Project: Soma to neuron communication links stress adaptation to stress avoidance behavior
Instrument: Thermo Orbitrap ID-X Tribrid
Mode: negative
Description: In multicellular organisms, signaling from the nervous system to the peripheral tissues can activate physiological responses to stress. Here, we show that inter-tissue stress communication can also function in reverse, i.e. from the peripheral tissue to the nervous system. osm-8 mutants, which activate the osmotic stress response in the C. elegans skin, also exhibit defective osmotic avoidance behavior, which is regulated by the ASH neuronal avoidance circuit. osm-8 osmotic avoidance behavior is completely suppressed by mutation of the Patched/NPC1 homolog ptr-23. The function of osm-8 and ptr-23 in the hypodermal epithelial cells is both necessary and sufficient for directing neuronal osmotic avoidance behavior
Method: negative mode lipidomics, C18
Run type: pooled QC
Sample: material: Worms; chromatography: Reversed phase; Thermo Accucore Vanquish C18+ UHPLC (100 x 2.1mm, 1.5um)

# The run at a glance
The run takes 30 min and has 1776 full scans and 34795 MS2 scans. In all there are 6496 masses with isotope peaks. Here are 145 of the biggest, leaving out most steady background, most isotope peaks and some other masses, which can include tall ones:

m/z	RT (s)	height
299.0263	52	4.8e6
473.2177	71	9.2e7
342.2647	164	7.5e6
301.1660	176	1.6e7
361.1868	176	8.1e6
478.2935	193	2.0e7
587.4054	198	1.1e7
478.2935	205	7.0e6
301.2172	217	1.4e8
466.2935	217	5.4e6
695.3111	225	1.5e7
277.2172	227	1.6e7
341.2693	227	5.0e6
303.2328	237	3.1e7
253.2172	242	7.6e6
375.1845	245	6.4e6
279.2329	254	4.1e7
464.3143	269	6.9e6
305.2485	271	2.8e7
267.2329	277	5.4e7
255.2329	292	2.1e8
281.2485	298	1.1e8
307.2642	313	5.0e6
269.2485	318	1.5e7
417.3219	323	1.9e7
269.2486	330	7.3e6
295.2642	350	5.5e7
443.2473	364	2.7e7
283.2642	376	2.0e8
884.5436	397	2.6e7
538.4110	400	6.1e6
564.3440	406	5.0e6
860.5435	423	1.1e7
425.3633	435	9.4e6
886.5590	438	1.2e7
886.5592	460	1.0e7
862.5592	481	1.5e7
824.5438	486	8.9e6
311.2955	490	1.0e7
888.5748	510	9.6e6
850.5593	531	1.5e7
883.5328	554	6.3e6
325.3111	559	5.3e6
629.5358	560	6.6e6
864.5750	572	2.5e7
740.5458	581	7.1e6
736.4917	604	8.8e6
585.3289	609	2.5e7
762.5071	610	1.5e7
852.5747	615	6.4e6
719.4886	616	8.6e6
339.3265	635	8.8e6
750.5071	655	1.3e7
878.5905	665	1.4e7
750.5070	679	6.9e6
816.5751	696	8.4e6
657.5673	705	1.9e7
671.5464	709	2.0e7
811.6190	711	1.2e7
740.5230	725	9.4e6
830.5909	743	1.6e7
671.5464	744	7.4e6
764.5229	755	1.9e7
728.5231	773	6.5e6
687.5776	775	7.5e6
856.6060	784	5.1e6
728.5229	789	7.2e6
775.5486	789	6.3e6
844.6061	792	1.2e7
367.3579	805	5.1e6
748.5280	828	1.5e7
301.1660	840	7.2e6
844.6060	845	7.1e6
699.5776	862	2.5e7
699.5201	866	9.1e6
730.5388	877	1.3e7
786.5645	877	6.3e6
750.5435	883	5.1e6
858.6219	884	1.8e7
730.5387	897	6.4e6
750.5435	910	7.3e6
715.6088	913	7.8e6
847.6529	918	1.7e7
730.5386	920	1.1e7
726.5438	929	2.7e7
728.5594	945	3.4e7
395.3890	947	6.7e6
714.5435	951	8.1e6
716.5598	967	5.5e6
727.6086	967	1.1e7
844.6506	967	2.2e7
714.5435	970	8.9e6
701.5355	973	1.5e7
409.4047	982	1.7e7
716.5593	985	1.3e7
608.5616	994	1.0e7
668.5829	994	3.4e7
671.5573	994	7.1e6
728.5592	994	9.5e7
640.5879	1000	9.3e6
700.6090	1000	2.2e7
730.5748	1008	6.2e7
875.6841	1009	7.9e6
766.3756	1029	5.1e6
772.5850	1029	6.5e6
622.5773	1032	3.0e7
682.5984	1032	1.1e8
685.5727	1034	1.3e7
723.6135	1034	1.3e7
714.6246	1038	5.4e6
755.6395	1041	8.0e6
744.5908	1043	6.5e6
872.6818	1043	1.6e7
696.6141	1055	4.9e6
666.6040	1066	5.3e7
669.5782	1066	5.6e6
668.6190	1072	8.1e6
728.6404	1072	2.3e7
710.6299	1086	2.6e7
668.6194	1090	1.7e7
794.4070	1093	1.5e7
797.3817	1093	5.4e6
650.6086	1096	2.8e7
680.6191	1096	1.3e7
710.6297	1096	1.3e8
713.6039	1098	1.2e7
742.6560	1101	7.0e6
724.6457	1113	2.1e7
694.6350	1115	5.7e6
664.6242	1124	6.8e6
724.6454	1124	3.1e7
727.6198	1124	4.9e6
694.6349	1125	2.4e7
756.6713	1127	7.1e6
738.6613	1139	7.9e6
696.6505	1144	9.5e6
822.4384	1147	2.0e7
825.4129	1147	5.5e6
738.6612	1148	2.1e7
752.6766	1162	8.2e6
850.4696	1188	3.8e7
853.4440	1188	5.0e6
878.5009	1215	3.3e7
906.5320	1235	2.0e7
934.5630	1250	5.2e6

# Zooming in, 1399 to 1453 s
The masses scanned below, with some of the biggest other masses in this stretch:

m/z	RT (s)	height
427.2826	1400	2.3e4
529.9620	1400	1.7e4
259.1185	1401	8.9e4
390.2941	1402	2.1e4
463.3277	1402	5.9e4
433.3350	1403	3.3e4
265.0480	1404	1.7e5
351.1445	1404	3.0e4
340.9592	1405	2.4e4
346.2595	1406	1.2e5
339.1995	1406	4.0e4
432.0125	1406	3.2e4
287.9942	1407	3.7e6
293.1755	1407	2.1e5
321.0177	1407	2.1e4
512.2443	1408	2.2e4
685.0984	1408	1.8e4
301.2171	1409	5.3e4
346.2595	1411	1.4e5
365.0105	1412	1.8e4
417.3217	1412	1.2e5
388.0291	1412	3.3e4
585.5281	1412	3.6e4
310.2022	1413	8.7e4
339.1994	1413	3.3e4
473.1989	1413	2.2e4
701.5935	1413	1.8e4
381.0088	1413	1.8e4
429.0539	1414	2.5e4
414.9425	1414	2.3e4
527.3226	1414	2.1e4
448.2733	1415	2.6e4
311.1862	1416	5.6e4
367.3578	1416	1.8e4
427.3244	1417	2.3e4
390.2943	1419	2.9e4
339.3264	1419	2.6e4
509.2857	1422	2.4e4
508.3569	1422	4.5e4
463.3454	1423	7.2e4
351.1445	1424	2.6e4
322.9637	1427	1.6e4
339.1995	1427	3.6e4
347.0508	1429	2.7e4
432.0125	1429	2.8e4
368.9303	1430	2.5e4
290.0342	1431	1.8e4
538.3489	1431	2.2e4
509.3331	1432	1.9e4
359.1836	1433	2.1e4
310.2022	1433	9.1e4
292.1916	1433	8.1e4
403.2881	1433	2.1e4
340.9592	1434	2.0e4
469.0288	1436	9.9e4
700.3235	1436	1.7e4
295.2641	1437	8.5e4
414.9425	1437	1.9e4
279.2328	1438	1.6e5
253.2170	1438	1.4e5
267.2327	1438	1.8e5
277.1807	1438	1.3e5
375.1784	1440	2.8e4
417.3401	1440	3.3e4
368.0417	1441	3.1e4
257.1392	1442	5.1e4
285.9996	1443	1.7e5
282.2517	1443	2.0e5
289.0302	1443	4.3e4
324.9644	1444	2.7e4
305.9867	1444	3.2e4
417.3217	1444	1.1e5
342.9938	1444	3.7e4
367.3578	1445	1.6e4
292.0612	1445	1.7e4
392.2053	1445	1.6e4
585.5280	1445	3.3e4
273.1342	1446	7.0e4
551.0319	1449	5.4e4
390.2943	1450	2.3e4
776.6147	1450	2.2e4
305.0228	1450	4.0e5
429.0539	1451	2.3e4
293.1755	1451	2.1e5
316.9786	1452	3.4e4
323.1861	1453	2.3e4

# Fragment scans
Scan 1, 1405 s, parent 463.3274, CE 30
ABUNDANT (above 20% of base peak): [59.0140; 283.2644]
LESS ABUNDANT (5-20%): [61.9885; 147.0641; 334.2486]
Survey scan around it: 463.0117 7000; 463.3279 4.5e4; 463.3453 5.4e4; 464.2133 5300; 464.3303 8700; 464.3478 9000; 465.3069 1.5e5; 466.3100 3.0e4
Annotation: Composition C24H47O8-; not identified further. Another ion of the same compound would help confirm this. Confidence 0.93.
Assigned peaks: 59.0140 = C2H3O2-; 283.2644 = C18H35O2-

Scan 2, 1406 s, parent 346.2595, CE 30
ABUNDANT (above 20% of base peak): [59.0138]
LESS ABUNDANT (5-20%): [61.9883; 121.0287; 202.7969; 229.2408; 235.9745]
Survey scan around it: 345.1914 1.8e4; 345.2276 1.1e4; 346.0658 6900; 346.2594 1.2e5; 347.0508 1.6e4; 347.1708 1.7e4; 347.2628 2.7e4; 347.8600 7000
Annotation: Composition C18H36NO5-; not identified further. Confidence 0.98.
Assigned peaks: 59.0138 = C2H3O2-; 121.0287 = C7H5O2-
Possible structures for C16H33NO3 [M+CH3COO]- (probability): 0.28 Lauryl diethanolamide, CCCCCCCCCCCC(=O)N(CCO)CCO; 0.04 N-[2-(2-hydroxyethoxy)ethyl]dodecanamide, CCCCCCCCCCCC(=O)NCCOCCO; 0.68 other

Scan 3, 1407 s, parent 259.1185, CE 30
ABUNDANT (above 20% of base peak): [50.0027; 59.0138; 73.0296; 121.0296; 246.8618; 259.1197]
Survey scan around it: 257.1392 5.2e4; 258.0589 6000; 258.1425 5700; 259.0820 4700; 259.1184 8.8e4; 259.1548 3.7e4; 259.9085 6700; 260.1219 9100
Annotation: Composition C12H19O6-; not identified further. Confidence 0.93.
Assigned peaks: 59.0138 = C2H3O2-; 73.0296 = C3H5O2-; 121.0296 = C7H5O2-; 259.1197 = C12H19O6- precursor

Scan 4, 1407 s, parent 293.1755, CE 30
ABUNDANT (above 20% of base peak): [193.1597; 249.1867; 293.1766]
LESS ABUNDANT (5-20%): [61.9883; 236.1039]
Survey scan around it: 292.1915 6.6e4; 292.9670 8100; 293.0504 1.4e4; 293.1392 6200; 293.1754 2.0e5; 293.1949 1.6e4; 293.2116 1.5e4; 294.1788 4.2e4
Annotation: Composition C17H25O4-; not identified further. Confidence 0.99.
Assigned peaks: 193.1597 = C13H21O-; 249.1867 = C16H25O2- loss of CO2; 293.1766 = C17H25O4- precursor

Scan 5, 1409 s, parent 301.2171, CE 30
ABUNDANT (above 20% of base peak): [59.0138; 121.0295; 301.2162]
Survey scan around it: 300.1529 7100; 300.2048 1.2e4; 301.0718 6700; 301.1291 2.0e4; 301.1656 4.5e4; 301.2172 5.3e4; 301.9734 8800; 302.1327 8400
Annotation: Ion C20H29O2-, likely [M-H]- of C20H30O2; structure open. Confidence 0.97.
Assigned peaks: 59.0138 = C2H3O2-; 121.0295 = C7H5O2-; 301.2162 = C20H29O2- precursor

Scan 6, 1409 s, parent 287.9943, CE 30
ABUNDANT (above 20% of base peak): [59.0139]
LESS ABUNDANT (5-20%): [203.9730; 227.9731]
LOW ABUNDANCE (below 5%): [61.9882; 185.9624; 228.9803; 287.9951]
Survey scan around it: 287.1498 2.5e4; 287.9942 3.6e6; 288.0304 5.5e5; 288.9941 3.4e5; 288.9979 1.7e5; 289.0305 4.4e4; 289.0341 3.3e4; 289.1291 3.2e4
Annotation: Mass differences fit C2H4O2 to 227.9731. Candidate ion formulas, none certain: C8H8N3O5P2- 0.49. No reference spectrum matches.

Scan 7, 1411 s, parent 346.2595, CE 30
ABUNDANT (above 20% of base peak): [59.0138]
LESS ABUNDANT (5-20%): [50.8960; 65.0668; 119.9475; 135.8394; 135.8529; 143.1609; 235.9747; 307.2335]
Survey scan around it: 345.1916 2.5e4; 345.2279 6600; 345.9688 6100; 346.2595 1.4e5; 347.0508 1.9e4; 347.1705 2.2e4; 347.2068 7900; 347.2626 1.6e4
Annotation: Composition C18H36NO5-; not identified further. Confidence 0.98.
Assigned peaks: 59.0138 = C2H3O2-
Possible structures for C16H33NO3 [M+CH3COO]- (probability): 0.28 Lauryl diethanolamide, CCCCCCCCCCCC(=O)N(CCO)CCO; 0.04 N-[2-(2-hydroxyethoxy)ethyl]dodecanamide, CCCCCCCCCCCC(=O)NCCOCCO; 0.68 other

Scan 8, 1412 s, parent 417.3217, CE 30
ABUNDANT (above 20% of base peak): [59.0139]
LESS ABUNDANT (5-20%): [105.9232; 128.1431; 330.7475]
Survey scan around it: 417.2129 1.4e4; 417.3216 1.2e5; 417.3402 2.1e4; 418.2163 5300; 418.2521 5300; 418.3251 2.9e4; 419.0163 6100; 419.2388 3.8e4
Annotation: Composition C23H45O6-; not identified further. Confidence 0.96.
Assigned peaks: 59.0139 = C2H3O2-

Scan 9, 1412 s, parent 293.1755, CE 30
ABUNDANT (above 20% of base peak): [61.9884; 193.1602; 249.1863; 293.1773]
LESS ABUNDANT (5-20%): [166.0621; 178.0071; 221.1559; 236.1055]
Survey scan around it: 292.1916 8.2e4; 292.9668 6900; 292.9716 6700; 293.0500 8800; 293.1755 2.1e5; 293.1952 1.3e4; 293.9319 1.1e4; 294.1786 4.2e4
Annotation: Composition C17H25O4-; not identified further. Confidence 0.99.
Assigned peaks: 193.1602 = C13H21O-; 236.1055 = C13H16O4-•; 249.1863 = C16H25O2- loss of CO2; 293.1773 = C17H25O4- precursor

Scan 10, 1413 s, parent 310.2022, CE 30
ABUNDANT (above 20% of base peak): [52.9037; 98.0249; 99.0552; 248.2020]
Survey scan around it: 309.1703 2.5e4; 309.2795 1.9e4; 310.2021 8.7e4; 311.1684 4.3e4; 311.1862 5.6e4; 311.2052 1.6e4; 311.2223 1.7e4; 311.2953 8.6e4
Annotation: Composition C17H28NO4-; not identified further. Confidence 0.92.
Assigned peaks: 98.0249 = C4H4NO2-; 248.2020 = C16H26NO- loss of CH2O3

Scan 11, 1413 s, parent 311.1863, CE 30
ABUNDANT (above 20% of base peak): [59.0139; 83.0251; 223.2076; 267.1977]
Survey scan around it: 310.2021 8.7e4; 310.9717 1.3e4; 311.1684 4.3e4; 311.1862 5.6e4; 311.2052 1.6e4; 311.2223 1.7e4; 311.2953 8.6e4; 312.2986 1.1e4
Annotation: Composition C17H27O5-; not identified further. Confidence 0.99.
Assigned peaks: 59.0139 = C2H3O2-; 223.2076 = C15H27O- loss of C2O4

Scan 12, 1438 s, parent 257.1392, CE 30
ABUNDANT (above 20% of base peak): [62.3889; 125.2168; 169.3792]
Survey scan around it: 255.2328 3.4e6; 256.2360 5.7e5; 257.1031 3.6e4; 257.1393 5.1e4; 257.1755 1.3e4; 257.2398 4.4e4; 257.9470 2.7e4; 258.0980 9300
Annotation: Best ion formula, uncertain: C13H21O5-. This scan alone may not settle the call. The spectrum may be mixed.

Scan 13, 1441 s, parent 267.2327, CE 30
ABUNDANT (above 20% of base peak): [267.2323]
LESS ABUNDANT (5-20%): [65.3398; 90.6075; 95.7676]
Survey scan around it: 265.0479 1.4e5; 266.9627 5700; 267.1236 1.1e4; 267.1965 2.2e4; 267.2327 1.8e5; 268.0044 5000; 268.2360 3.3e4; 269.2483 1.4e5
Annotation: Best ion formula, uncertain: C17H31O2-. This scan alone may not settle the call.

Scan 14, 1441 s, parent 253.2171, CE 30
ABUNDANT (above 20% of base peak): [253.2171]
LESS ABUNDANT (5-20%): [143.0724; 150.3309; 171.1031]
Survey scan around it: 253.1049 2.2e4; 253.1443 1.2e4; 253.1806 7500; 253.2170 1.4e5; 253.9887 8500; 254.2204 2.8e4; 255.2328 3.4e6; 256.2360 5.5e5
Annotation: Best ion formula, uncertain: C16H29O2-. This scan alone may not settle the call.

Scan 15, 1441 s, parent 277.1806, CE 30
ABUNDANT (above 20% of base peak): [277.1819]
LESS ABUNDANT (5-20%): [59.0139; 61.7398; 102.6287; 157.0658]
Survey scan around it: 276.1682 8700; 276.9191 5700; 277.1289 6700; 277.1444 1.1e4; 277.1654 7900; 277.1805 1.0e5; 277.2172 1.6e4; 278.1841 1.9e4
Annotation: Composition C17H25O3-; not identified further. This scan alone may not settle the call.

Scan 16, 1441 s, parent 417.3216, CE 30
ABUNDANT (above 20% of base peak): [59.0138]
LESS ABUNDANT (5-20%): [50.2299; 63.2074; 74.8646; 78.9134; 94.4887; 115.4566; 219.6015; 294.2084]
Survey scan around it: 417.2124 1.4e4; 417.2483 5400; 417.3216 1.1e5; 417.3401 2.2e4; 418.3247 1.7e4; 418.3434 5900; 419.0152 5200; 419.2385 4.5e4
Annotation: Composition C23H45O6-; not identified further. Much of the strong signal is not assigned to this ion.

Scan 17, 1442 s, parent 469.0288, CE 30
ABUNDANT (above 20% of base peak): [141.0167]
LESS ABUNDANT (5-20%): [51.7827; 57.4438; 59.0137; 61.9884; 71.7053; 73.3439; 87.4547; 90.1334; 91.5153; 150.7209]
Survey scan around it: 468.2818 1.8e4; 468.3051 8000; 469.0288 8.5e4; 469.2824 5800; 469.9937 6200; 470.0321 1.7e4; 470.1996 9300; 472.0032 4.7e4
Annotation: Likely salt cluster ion: C12H18O12Na5-. This scan alone may not settle the call. Confidence 0.90.

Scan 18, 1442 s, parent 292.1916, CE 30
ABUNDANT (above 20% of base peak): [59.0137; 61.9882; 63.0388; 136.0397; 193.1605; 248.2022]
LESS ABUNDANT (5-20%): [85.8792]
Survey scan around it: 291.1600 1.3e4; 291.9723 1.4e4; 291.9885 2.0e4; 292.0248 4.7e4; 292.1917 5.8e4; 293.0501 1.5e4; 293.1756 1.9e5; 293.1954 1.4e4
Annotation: Best ion formula, uncertain: C17H26NO3-. Another ion of the same compound would help confirm this. Confidence 0.74. The spectrum may be mixed.
Assigned peaks: 59.0137 = C2H3O2-; 136.0397 = C7H6NO2-; 193.1605 = C13H21O- loss of C4H5NO2; 248.2022 = C16H26NO- loss of CO2

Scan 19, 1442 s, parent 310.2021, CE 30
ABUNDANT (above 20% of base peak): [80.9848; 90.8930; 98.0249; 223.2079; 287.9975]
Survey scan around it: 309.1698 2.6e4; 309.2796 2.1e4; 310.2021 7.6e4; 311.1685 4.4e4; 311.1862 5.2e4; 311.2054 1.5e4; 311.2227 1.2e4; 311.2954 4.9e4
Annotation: Best ion formula, uncertain: C17H28NO4-.

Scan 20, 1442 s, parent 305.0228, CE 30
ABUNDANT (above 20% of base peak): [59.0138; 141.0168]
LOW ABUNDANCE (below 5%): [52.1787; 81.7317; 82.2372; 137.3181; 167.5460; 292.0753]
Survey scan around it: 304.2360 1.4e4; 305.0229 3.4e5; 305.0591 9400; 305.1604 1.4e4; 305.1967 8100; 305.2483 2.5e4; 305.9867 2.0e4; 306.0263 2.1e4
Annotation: Likely salt cluster ion: C8H12O8Na3-. This scan alone may not settle the call. Confidence 0.95.

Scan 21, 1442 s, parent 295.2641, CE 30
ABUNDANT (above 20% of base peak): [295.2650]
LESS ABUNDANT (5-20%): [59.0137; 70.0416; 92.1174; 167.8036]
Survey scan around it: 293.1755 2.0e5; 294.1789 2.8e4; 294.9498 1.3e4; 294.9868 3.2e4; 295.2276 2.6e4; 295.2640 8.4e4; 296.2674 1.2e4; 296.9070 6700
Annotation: Best ion formula, uncertain: C19H35O2-. This scan alone may not settle the call. Confidence 0.82.
Assigned peaks: 59.0137 = C2H3O2-; 295.2650 = C19H35O2- precursor
Possible structures for C19H36O2 [M-H]- (probability): 0.05 [(E)-heptadec-8-enyl] acetate, CCCCCCCCC=CCCCCCCCOC(C)=O; 0.04 [(E)-heptadec-12-enyl] acetate, CCCCC=CCCCCCCCCCCCOC(C)=O; 0.04 11Z-Heptadecenyl acetate, CCCCCC=CCCCCCCCCCCOC(C)=O; 0.87 other

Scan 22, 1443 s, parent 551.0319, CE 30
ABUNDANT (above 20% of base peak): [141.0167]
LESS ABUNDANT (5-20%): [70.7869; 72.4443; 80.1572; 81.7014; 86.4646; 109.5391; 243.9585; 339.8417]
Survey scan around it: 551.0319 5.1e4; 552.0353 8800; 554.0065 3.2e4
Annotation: Likely salt cluster ion: C14H21O14Na6-. This scan alone may not settle the call. Confidence 0.92.

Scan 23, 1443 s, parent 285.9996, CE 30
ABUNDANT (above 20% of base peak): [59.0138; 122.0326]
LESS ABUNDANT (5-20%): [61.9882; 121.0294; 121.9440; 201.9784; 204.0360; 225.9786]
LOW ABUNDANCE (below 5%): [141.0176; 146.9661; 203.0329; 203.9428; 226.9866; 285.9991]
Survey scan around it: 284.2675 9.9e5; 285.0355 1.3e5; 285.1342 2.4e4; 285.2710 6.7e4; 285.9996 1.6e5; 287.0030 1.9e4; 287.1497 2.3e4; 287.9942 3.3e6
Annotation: Mass differences fit C2H4O2 to 225.9786. Candidate ion formulas, none certain: C6H10ClN3O6P- 0.10. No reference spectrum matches.

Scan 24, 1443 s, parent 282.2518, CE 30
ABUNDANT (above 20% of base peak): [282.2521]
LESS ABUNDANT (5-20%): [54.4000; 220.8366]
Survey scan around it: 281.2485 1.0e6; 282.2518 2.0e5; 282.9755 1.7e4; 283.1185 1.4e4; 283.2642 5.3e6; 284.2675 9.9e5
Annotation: Best ion formula, uncertain: C18H33O2-. The selected precursor is its M+1 isotope peak.

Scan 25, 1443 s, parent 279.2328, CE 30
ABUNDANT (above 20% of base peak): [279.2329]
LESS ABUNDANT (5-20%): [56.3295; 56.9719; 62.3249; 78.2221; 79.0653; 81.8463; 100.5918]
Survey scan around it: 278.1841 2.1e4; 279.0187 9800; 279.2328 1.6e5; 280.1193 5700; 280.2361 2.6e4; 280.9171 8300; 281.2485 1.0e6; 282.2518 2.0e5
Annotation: Composition C18H31O2-; not identified further. This scan alone may not settle the call.

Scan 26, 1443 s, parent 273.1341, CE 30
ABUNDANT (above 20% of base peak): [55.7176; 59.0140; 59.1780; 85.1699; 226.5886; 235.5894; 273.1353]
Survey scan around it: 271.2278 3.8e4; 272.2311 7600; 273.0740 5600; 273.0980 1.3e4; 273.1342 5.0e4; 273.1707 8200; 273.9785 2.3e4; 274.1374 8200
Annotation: Best ion formula, uncertain: C13H21O6-. This scan alone may not settle the call. Much of the strong signal is not assigned to this ion.

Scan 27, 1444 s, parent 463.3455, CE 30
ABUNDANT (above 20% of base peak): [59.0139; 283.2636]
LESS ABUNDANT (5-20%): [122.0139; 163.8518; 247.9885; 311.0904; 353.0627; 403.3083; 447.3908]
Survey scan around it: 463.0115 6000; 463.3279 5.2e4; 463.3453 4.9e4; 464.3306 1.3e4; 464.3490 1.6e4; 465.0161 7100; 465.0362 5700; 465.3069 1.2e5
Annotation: Candidate ion formulas, none certain: C25H51O5S- 0.32; C27H48N2O2P- 0.15. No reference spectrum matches. The spectrum may be mixed.

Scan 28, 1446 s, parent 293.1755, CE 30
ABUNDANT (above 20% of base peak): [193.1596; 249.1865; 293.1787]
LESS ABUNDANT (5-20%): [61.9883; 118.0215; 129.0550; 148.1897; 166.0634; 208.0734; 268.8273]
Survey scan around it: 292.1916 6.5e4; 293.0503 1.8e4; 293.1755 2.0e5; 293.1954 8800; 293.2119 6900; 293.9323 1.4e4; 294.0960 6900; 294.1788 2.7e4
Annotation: Mass differences fit CO2 to 249.1865. Candidate ion formulas, none certain: C17H25O4- 0.89. If C17H25O4-: assigned product ions: 249.1865 C16H25O2-, 193.1596 C13H21O-, 129.0550 C6H9O3-. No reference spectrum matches.

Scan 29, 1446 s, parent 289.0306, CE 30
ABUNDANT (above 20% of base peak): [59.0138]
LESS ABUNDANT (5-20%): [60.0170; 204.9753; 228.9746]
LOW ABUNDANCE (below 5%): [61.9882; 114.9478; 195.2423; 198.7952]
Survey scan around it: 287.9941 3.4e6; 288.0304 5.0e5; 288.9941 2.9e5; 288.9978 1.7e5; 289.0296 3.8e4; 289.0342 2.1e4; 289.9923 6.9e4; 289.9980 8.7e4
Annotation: Candidate ion formulas, none certain: C9H9N2O9- 0.33. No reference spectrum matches. The spectrum may be mixed.

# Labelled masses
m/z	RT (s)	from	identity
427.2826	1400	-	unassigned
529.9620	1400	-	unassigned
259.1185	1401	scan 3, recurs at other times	C12H19O6- (perhaps background, or a peak's tail)
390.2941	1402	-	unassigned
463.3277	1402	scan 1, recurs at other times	probably C24H47O8- (perhaps background, or a peak's tail)
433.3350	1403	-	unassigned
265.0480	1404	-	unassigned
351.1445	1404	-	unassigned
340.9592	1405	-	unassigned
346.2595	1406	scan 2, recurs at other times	C18H36NO5- (perhaps background, or a peak's tail)
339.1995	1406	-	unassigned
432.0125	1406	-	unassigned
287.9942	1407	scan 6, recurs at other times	unassigned (perhaps background, or a peak's tail)
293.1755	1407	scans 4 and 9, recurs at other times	C17H25O4- (perhaps background, or a peak's tail)
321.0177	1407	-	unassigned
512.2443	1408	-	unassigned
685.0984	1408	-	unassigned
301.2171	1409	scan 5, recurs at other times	probably C20H30O2 [M-H]- (perhaps background, or a peak's tail)
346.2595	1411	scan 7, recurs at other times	C18H36NO5- (perhaps background, or a peak's tail)
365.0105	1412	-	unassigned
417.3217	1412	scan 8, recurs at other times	C23H45O6- (perhaps background, or a peak's tail)
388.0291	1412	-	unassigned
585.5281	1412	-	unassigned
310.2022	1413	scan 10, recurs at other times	C17H28NO4- (perhaps background, or a peak's tail)
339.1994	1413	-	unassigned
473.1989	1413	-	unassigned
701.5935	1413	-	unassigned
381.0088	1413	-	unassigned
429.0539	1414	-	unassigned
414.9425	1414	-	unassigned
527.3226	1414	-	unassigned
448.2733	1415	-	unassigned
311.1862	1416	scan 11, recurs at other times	C17H27O5- (perhaps background, or a peak's tail)
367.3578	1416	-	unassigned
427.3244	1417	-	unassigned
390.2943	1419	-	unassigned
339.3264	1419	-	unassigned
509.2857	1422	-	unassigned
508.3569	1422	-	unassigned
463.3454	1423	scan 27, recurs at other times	unassigned (perhaps background, or a peak's tail)
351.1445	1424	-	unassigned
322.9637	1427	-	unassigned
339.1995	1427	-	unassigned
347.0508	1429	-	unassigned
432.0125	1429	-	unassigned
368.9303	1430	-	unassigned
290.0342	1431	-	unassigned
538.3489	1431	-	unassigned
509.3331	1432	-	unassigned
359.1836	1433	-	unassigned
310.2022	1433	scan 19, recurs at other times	tentatively C17H28NO4- (perhaps background, or a peak's tail)
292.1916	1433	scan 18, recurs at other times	tentatively C17H26NO3- (the spectrum may be mixed) (perhaps background, or a peak's tail)
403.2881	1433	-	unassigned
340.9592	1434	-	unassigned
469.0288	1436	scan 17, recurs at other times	probably a salt cluster ion (perhaps background, or a peak's tail)
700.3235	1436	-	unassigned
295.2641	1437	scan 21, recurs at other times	tentatively C19H35O2- (perhaps background, or a peak's tail)
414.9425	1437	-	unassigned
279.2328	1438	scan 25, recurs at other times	probably C18H31O2- (perhaps background, or a peak's tail)
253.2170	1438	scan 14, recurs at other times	tentatively C16H29O2- (perhaps background, or a peak's tail)
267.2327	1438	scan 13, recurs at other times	tentatively C17H31O2- (perhaps background, or a peak's tail)
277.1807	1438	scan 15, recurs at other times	probably C17H25O3- (perhaps background, or a peak's tail)
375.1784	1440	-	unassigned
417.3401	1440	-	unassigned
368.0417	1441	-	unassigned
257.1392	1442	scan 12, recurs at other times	tentatively C13H21O5- (the spectrum may be mixed) (perhaps background, or a peak's tail)
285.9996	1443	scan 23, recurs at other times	unassigned (perhaps background, or a peak's tail)
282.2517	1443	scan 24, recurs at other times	perhaps an isotope peak of C18H33O2- (perhaps background, or a peak's tail)
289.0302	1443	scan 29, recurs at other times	unassigned (perhaps background, or a peak's tail)
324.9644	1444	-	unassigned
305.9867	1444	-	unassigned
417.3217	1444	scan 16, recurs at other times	probably C23H45O6- (the spectrum may be mixed) (perhaps background, or a peak's tail)
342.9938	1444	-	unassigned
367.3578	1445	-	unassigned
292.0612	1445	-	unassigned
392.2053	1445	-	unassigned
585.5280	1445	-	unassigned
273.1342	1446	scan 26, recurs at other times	tentatively C13H21O6- (the spectrum may be mixed) (perhaps background, or a peak's tail)
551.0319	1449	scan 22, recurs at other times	probably a salt cluster ion (perhaps background, or a peak's tail)
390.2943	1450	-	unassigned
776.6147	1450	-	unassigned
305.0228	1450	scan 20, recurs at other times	probably a salt cluster ion (perhaps background, or a peak's tail)
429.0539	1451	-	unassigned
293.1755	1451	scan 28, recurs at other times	unassigned (perhaps background, or a peak's tail)
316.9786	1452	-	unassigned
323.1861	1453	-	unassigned